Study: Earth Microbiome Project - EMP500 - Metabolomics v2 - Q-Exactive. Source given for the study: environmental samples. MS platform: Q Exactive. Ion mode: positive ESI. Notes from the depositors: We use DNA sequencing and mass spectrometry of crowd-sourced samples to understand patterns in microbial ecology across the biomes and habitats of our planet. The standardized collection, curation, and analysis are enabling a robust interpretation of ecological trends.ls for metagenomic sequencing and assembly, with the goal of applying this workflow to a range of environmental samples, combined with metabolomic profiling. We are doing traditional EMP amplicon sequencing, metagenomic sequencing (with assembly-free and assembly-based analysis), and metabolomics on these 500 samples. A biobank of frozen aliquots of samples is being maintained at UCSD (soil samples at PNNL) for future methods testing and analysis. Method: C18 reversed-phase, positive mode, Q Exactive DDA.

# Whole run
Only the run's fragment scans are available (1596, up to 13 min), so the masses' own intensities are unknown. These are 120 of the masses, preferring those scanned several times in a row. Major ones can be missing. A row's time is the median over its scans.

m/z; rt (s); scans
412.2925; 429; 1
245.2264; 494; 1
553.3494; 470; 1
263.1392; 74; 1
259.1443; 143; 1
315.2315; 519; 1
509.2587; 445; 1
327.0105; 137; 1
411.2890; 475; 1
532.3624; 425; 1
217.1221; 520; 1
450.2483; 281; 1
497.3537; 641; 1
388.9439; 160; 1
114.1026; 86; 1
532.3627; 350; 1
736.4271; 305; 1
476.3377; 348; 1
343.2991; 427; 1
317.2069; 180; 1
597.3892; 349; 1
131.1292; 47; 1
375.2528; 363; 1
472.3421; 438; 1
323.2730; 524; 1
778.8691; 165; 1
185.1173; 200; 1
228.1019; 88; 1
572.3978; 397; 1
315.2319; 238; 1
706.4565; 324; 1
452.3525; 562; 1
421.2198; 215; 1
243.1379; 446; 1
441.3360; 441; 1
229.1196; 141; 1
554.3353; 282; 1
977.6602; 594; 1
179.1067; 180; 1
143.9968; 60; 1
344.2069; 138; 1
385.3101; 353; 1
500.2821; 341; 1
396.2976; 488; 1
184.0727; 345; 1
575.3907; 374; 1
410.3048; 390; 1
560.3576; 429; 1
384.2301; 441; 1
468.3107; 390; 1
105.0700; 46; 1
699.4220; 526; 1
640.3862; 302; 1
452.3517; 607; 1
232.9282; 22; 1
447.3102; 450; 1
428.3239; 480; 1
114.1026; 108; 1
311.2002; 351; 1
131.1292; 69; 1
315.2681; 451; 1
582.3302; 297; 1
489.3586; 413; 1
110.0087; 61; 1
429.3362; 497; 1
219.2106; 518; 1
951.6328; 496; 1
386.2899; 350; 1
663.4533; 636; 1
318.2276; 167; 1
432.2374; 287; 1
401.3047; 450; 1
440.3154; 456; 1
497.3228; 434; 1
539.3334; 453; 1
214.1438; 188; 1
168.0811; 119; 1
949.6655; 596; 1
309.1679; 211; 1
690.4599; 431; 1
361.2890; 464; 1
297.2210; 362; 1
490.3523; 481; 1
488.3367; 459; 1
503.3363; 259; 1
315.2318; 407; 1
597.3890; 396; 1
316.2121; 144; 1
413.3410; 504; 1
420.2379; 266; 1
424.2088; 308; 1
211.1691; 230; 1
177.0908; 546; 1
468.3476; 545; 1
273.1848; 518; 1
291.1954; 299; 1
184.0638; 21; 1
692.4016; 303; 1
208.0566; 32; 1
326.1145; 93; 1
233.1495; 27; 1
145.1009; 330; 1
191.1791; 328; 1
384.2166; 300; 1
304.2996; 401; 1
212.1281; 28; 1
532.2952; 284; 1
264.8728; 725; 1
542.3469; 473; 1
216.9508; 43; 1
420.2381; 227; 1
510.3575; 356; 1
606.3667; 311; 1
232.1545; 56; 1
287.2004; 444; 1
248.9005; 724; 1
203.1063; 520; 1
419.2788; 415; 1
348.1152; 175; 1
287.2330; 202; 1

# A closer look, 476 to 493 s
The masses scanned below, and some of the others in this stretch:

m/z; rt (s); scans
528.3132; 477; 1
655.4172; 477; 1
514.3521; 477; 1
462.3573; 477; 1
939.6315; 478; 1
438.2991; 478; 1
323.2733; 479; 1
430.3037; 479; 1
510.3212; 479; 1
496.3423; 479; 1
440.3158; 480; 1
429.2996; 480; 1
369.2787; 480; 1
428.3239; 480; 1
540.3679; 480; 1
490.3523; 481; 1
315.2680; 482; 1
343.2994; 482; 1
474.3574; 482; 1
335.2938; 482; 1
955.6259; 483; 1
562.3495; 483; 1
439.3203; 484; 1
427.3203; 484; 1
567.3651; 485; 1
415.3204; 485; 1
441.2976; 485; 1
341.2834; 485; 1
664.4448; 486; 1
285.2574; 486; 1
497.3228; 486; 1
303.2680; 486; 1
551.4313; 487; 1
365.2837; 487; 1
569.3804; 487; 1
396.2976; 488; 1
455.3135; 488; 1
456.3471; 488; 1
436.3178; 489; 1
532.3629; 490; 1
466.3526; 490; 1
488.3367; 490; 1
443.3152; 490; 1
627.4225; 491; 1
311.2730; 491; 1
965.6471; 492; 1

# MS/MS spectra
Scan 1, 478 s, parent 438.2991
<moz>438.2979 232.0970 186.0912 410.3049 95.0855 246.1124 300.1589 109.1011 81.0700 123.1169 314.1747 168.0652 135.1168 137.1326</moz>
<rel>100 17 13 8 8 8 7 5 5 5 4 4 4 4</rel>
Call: Best ion formula, uncertain: C28H40NO3+. A better scan would help confirm this.
Assigned peaks:
81.0700 C6H9+
95.0855 C7H11+
109.1011 C8H13+
137.1326 C10H17+
168.0652 C8H10NO3+
186.0912 C12H12NO+
232.0970 C13H14NO3+
246.1124 C14H16NO3+
300.1589 C18H22NO3+
314.1747 C19H24NO3+
410.3049 C27H40NO2+ (CO lost)
438.2979 C28H40NO3+ precursor

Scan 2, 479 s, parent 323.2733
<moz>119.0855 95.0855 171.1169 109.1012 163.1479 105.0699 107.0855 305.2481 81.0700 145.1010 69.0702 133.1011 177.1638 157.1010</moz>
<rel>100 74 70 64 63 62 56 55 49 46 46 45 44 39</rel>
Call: Formula candidates: C24H35+ 0.85. Under C24H35+: assigned product ions: 177.1638 C13H21+, 171.1169 C13H15+, 163.1479 C12H19+, 157.1010 C12H13+, 145.1010 C11H13+, 119.0855 C9H11+, 109.1012 C8H13+, 107.0855 C8H11+, 105.0699 C8H9+, 95.0855 C7H11+, 81.0700 C6H9+, 69.0702 C5H9+.

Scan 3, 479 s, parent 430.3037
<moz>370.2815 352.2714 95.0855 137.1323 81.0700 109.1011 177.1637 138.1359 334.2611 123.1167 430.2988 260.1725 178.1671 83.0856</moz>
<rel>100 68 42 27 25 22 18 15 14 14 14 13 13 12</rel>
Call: Ion formula C27H41O4+; adduct and structure open. The selected precursor is its M+1 isotope peak.

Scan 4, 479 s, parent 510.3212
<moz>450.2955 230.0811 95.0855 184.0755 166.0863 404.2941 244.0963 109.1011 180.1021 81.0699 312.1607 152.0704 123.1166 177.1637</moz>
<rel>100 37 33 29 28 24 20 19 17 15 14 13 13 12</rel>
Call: Best ion formula, uncertain: C31H44NO5+. Possibly formed in the source.
Assigned peaks:
81.0699 C6H9+
95.0855 C7H11+
109.1011 C8H13+
152.0704 C8H10NO2+
166.0863 C9H12NO2+
177.1637 C13H21+
180.1021 C10H14NO2+
184.0755 C12H10NO+
230.0811 C13H12NO3+
244.0963 C14H14NO3+
404.2941 C28H38NO+

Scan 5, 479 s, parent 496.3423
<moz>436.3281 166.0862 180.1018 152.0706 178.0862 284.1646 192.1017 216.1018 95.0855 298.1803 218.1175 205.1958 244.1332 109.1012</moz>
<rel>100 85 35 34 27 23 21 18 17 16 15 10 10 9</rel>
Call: Ion formula C31H46NO4+; adduct and structure open.
Assigned peaks:
95.0855 C7H11+
109.1012 C8H13+
152.0706 C8H10NO2+
166.0862 C9H12NO2+
178.0862 C10H12NO2+
180.1018 C10H14NO2+
192.1017 C11H14NO2+
205.1958 C15H25+
216.1018 C13H14NO2+
218.1175 C13H16NO2+
244.1332 C15H18NO2+
284.1646 C18H22NO2+
298.1803 C19H24NO2+

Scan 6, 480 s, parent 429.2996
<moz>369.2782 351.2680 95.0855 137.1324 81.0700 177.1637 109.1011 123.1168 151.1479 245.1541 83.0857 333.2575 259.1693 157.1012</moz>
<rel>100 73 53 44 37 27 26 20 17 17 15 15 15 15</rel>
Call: Ion formula C27H41O4+; adduct and structure open.
Assigned peaks:
81.0700 C6H9+
83.0857 C6H11+
95.0855 C7H11+
109.1011 C8H13+
137.1324 C10H17+
151.1479 C11H19+
157.1012 C12H13+
177.1637 C13H21+
245.1541 C16H21O2+
259.1693 C17H23O2+
333.2575 C25H33+
351.2680 C25H35O+ (C2H6O3 lost)
369.2782 C25H37O2+ (C2H4O2 lost)

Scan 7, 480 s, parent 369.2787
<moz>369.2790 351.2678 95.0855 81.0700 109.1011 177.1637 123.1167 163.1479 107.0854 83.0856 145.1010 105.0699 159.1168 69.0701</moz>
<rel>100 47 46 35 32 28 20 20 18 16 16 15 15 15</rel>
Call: Ion formula C25H37O2+; adduct and structure open.
Assigned peaks:
69.0701 C5H9+
81.0700 C6H9+
83.0856 C6H11+
95.0855 C7H11+
105.0699 C8H9+
107.0854 C8H11+
109.1011 C8H13+
145.1010 C11H13+
159.1168 C12H15+
163.1479 C12H19+
177.1637 C13H21+
351.2678 C25H35O+ (H2O lost)
369.2790 C25H37O2+ precursor

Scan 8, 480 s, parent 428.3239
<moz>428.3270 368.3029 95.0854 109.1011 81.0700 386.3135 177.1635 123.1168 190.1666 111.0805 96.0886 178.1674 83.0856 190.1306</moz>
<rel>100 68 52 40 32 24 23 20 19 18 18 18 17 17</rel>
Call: Ion formula C28H43O3+; adduct and structure open. The selected precursor is its M+1 isotope peak.

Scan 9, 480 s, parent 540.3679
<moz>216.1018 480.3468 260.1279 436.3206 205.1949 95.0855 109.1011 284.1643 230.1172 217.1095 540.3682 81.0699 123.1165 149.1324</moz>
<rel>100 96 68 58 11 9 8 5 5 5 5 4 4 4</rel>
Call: C33H50NO5+; most likely C33H49NO5 as [M+H]+. No structure assigned.
Assigned peaks:
81.0699 C6H9+
95.0855 C7H11+
109.1011 C8H13+
205.1949 C15H25+
216.1018 C13H14NO2+
230.1172 C14H16NO2+
260.1279 C15H18NO3+
284.1643 C18H22NO2+
436.3206 C29H42NO2+
480.3468 C31H46NO3+ (C2H4O2 lost)
540.3682 C33H50NO5+ precursor

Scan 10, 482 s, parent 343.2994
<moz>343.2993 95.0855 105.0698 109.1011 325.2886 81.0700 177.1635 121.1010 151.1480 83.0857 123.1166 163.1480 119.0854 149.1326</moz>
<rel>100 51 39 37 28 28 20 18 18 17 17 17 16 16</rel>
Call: Level 3: related to the [M+H-H2O]+ ion of 24(S)-hydroxycholesterol, CC(C)C(O)CCC(C)C1CCC2C3CC=C4CC(O)CCC4(C)C3CCC12C, with -C3H6 (-42.0470 Da). Ion formula C24H39O+. The scaffold is a hypothesis.
Assigned peaks:
81.0700 C6H9+
83.0857 C6H11+
95.0855 C7H11+
105.0698 C8H9+
109.1011 C8H13+
119.0854 C9H11+
149.1326 C11H17+
163.1480 C12H19+
177.1635 C13H21+
325.2886 C24H37+ (H2O lost)
343.2993 C24H39O+ precursor

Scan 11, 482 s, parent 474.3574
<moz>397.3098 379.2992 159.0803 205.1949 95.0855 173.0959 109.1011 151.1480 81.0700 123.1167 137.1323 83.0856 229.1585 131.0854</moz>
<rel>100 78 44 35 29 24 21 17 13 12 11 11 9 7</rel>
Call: Ion formula C29H48NO4+; adduct and structure open.
Assigned peaks:
81.0700 C6H9+
83.0856 C6H11+
95.0855 C7H11+
109.1011 C8H13+
131.0854 C10H11+
137.1323 C10H17+
151.1480 C11H19+
159.0803 C11H11O+
173.0959 C12H13O+
205.1949 C15H25+
229.1585 C16H21O+
379.2992 C27H39O+
397.3098 C27H41O2+ (C2H7NO2 lost)

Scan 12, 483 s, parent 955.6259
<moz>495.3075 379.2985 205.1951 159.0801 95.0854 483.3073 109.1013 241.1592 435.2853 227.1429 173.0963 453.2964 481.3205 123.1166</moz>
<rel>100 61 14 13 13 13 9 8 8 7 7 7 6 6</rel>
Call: By mass alone: 109.1013 C8H13+, 95.0854 C7H11+.

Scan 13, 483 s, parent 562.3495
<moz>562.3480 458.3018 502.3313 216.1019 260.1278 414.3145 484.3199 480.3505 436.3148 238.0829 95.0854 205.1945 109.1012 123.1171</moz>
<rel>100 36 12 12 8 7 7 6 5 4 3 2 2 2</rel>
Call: C33H49NNaO5+; most likely C33H49NO5 as [M+Na]+. No structure assigned. Another ion of the same compound would help confirm this.
Assigned peaks:
95.0854 C7H11+
109.1012 C8H13+
205.1945 C15H25+
216.1019 C13H14NO2+
238.0829 C13H13NNaO2+
260.1278 C15H18NO3+
458.3018 C29H41NNaO2+
502.3313 C33H44NO3+
562.3480 C33H49NNaO5+ precursor

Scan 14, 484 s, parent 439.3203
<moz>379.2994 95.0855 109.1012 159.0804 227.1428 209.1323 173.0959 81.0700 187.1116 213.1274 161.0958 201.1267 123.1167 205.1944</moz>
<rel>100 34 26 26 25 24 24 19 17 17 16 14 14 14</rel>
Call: Ion formula C29H43O3+; adduct and structure open.
Assigned peaks:
81.0700 C6H9+
95.0855 C7H11+
109.1012 C8H13+
159.0804 C11H11O+
161.0958 C11H13O+
173.0959 C12H13O+
187.1116 C13H15O+
201.1267 C14H17O+
205.1944 C15H25+
209.1323 C16H17+
213.1274 C15H17O+
227.1428 C16H19O+
379.2994 C27H39O+ (C2H4O2 lost)

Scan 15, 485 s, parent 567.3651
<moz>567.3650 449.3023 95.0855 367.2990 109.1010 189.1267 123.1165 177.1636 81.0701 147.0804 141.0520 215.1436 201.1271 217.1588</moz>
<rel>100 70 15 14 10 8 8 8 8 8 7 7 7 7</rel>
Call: C33H52NaO6+; most likely C33H52O6 as [M+Na]+. No structure assigned.
Assigned peaks:
81.0701 C6H9+
95.0855 C7H11+
109.1010 C8H13+
141.0520 C5H10NaO3+
147.0804 C10H11O+
177.1636 C13H21+
189.1267 C13H17O+
201.1271 C14H17O+
215.1436 C15H19O+
217.1588 C15H21O+
367.2990 C26H39O+
449.3023 C28H42NaO3+
567.3650 C33H52NaO6+ precursor

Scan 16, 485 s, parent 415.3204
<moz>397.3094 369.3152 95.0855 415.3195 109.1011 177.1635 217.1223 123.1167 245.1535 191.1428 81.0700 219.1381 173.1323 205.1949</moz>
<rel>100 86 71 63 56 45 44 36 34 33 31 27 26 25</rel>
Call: Ion formula C27H43O3+; adduct and structure open.
Assigned peaks:
81.0700 C6H9+
95.0855 C7H11+
109.1011 C8H13+
173.1323 C13H17+
177.1635 C13H21+
191.1428 C13H19O+
205.1949 C15H25+
217.1223 C14H17O2+
219.1381 C14H19O2+
245.1535 C16H21O2+
369.3152 C26H41O+ (CH2O2 lost)
397.3094 C27H41O2+ (H2O lost)
415.3195 C27H43O3+ precursor

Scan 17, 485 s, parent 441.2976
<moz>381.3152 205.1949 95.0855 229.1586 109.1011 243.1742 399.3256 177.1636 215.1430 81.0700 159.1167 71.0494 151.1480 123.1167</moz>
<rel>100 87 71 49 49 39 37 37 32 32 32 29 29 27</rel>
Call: By mass alone: 159.1167 C12H15+, 151.1480 C11H19+, 109.1011 C8H13+, 95.0855 C7H11+, 81.0700 C6H9+, 71.0494 C4H7O+. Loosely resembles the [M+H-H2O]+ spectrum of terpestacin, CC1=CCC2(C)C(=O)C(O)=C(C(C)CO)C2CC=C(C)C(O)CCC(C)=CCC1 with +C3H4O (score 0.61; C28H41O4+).

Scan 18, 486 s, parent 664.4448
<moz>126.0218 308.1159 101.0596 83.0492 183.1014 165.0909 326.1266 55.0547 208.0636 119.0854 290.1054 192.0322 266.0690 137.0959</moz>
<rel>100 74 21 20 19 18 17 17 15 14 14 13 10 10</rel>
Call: By mass alone: 137.0959 C9H13O+, 119.0854 C9H11+, 101.0596 C5H9O2+, 83.0492 C5H7O+, 55.0547 C4H7+.

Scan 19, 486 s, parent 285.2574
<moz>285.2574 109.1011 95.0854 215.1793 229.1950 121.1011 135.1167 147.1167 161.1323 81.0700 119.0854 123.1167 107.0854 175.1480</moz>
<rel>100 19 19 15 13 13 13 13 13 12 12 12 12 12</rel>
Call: Ion formula C21H33+; adduct and structure open.
Assigned peaks:
81.0700 C6H9+
95.0854 C7H11+
107.0854 C8H11+
109.1011 C8H13+
119.0854 C9H11+
147.1167 C11H15+
161.1323 C12H17+
175.1480 C13H19+
215.1793 C16H23+ (C5H10 lost)
229.1950 C17H25+ (C4H8 lost)
285.2574 C21H33+ precursor

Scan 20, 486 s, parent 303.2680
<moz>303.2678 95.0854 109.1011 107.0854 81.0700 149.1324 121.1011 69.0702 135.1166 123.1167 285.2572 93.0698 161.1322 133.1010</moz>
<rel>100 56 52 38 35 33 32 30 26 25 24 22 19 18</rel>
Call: Ion formula C21H35O+; adduct and structure open.
Assigned peaks:
69.0702 C5H9+
81.0700 C6H9+
93.0698 C7H9+
95.0854 C7H11+
107.0854 C8H11+
109.1011 C8H13+
149.1324 C11H17+
161.1322 C12H17+
285.2572 C21H33+ (H2O lost)
303.2678 C21H35O+ precursor

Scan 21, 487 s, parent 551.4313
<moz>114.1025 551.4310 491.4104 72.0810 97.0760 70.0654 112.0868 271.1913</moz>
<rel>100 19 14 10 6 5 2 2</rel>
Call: Best ion formula, uncertain: C33H59O6+. Another ion of the same compound would help confirm this.

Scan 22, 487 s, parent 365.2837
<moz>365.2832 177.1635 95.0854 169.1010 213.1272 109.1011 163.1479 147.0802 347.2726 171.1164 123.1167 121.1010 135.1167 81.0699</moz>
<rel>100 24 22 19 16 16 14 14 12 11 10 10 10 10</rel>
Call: Ion formula C26H37O+; adduct and structure open.
Assigned peaks:
81.0699 C6H9+
95.0854 C7H11+
109.1011 C8H13+
147.0802 C10H11O+
163.1479 C12H19+
169.1010 C13H13+
171.1164 C13H15+
177.1635 C13H21+
213.1272 C15H17O+
347.2726 C26H35+ (H2O lost)
365.2832 C26H37O+ precursor

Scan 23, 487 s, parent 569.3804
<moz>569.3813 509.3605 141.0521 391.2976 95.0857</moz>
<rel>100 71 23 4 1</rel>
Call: C33H54NaO6+; most likely C33H54O6 as [M+Na]+. No structure assigned. Likely class: Prenol lipids.
Assigned peaks:
141.0521 C5H10NaO3+
391.2976 C26H40NaO+
509.3605 C31H50NaO4+ (C2H4O2 lost)
569.3813 C33H54NaO6+ precursor

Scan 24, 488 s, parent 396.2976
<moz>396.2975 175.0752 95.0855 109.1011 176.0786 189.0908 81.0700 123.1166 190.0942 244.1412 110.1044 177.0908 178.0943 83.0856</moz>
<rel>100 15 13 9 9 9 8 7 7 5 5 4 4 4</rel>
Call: Best ion formula, uncertain: C27H39O2+. The selected precursor is its M+1 isotope peak.

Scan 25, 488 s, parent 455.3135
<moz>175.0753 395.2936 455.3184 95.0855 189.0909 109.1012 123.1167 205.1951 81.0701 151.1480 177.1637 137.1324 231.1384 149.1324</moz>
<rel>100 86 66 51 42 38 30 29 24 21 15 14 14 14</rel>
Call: Precursor loses C2H4O2 to 395.2936. By mass alone: 151.1480 C11H19+, 149.1324 C11H17+, 137.1324 C10H17+, 109.1012 C8H13+, 95.0855 C7H11+, 81.0701 C6H9+. Formula candidates: C27H44NaO4+ 0.09.

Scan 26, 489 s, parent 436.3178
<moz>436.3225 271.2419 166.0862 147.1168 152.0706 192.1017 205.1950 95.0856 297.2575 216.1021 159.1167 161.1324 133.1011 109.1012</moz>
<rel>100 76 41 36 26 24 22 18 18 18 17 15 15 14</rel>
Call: By mass alone: 161.1324 C12H17+, 159.1167 C12H15+, 152.0706 C8H10NO2+, 147.1168 C11H15+, 109.1012 C8H13+, 95.0856 C7H11+. Formula candidates: C24H42N3O4+ 0.17; C22H47NO5P+ 0.12.

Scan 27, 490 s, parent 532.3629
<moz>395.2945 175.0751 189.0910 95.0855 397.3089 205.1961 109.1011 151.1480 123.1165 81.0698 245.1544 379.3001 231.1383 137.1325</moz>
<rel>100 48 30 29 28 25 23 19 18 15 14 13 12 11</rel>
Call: Ion formula C31H50NO6+; adduct and structure open.
Assigned peaks:
81.0698 C6H9+
95.0855 C7H11+
109.1011 C8H13+
137.1325 C10H17+
151.1480 C11H19+
175.0751 C11H11O2+
189.0910 C12H13O2+
231.1383 C15H19O2+
245.1544 C16H21O2+
379.3001 C27H39O+
395.2945 C27H39O2+
397.3089 C27H41O2+

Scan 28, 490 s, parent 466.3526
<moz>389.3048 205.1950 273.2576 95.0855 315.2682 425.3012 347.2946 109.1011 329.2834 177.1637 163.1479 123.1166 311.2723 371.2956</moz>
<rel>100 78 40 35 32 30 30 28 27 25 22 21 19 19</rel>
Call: C27H48NO5+; most likely C27H44O5 as [M+NH4]+. No structure assigned. Likely class: Prenol lipids.
Assigned peaks:
95.0855 C7H11+
109.1011 C8H13+
163.1479 C12H19+
177.1637 C13H21+
205.1950 C15H25+
273.2576 C20H33+
315.2682 C22H35O+
329.2834 C23H37O+
347.2946 C23H39O2+
371.2956 C25H39O2+
389.3048 C25H41O3+ (C2H7NO2 lost)

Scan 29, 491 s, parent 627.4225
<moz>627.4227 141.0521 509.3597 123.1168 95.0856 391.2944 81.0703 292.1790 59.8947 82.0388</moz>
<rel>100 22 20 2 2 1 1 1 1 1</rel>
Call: C36H60NaO7+; most likely C36H60O7 as [M+Na]+. No structure assigned. Likely class: Prenol lipids.
Assigned peaks:
81.0703 C6H9+
95.0856 C7H11+
141.0521 C5H10NaO3+
509.3597 C31H50NaO4+
627.4227 C36H60NaO7+ precursor

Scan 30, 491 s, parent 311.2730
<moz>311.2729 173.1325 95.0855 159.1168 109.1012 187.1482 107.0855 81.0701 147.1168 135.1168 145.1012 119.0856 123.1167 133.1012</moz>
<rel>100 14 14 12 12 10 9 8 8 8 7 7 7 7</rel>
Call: Best ion formula, uncertain: C23H35+.
Assigned peaks:
81.0701 C6H9+
95.0855 C7H11+
107.0855 C8H11+
109.1012 C8H13+
119.0856 C9H11+
145.1012 C11H13+
147.1168 C11H15+
159.1168 C12H15+
173.1325 C13H17+
187.1482 C14H19+
311.2729 C23H35+ precursor

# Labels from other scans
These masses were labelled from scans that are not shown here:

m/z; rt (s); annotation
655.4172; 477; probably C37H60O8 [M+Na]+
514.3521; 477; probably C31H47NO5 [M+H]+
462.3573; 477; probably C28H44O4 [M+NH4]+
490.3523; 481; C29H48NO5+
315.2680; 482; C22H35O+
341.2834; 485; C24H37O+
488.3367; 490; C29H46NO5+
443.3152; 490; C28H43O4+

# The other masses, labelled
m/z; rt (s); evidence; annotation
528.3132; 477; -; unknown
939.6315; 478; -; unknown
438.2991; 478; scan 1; tentatively C28H40NO3+
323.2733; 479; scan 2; unknown
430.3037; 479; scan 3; perhaps an isotope peak of C27H41O4+
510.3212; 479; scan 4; tentatively C31H44NO5+
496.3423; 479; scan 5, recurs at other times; C31H46NO4+ (perhaps background, or a peak's tail)
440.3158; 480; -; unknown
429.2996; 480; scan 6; C27H41O4+
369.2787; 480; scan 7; C25H37O2+
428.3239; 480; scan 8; perhaps an isotope peak of C28H43O3+
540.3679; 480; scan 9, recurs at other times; probably C33H49NO5 [M+H]+ (perhaps background, or a peak's tail)
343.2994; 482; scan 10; C24H39O+
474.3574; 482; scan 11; C29H48NO4+
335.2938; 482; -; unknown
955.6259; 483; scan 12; unknown
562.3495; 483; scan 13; probably C33H49NO5 [M+Na]+
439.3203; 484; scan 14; C29H43O3+
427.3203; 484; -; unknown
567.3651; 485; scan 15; probably C33H52O6 [M+Na]+
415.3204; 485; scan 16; C27H43O3+
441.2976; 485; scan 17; unknown
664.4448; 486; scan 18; unknown
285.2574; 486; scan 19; C21H33+
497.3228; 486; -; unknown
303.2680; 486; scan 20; C21H35O+
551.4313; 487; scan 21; tentatively C33H59O6+
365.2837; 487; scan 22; C26H37O+
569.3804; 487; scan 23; probably C33H54O6 [M+Na]+
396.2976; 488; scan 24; perhaps an isotope peak of C27H39O2+
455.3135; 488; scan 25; unknown
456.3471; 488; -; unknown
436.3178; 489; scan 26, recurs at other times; unknown (perhaps background, or a peak's tail)
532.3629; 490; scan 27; C31H50NO6+
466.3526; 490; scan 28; probably C27H44O5 [M+NH4]+
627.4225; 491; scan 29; probably C36H60O7 [M+Na]+
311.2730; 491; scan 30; tentatively C23H35+
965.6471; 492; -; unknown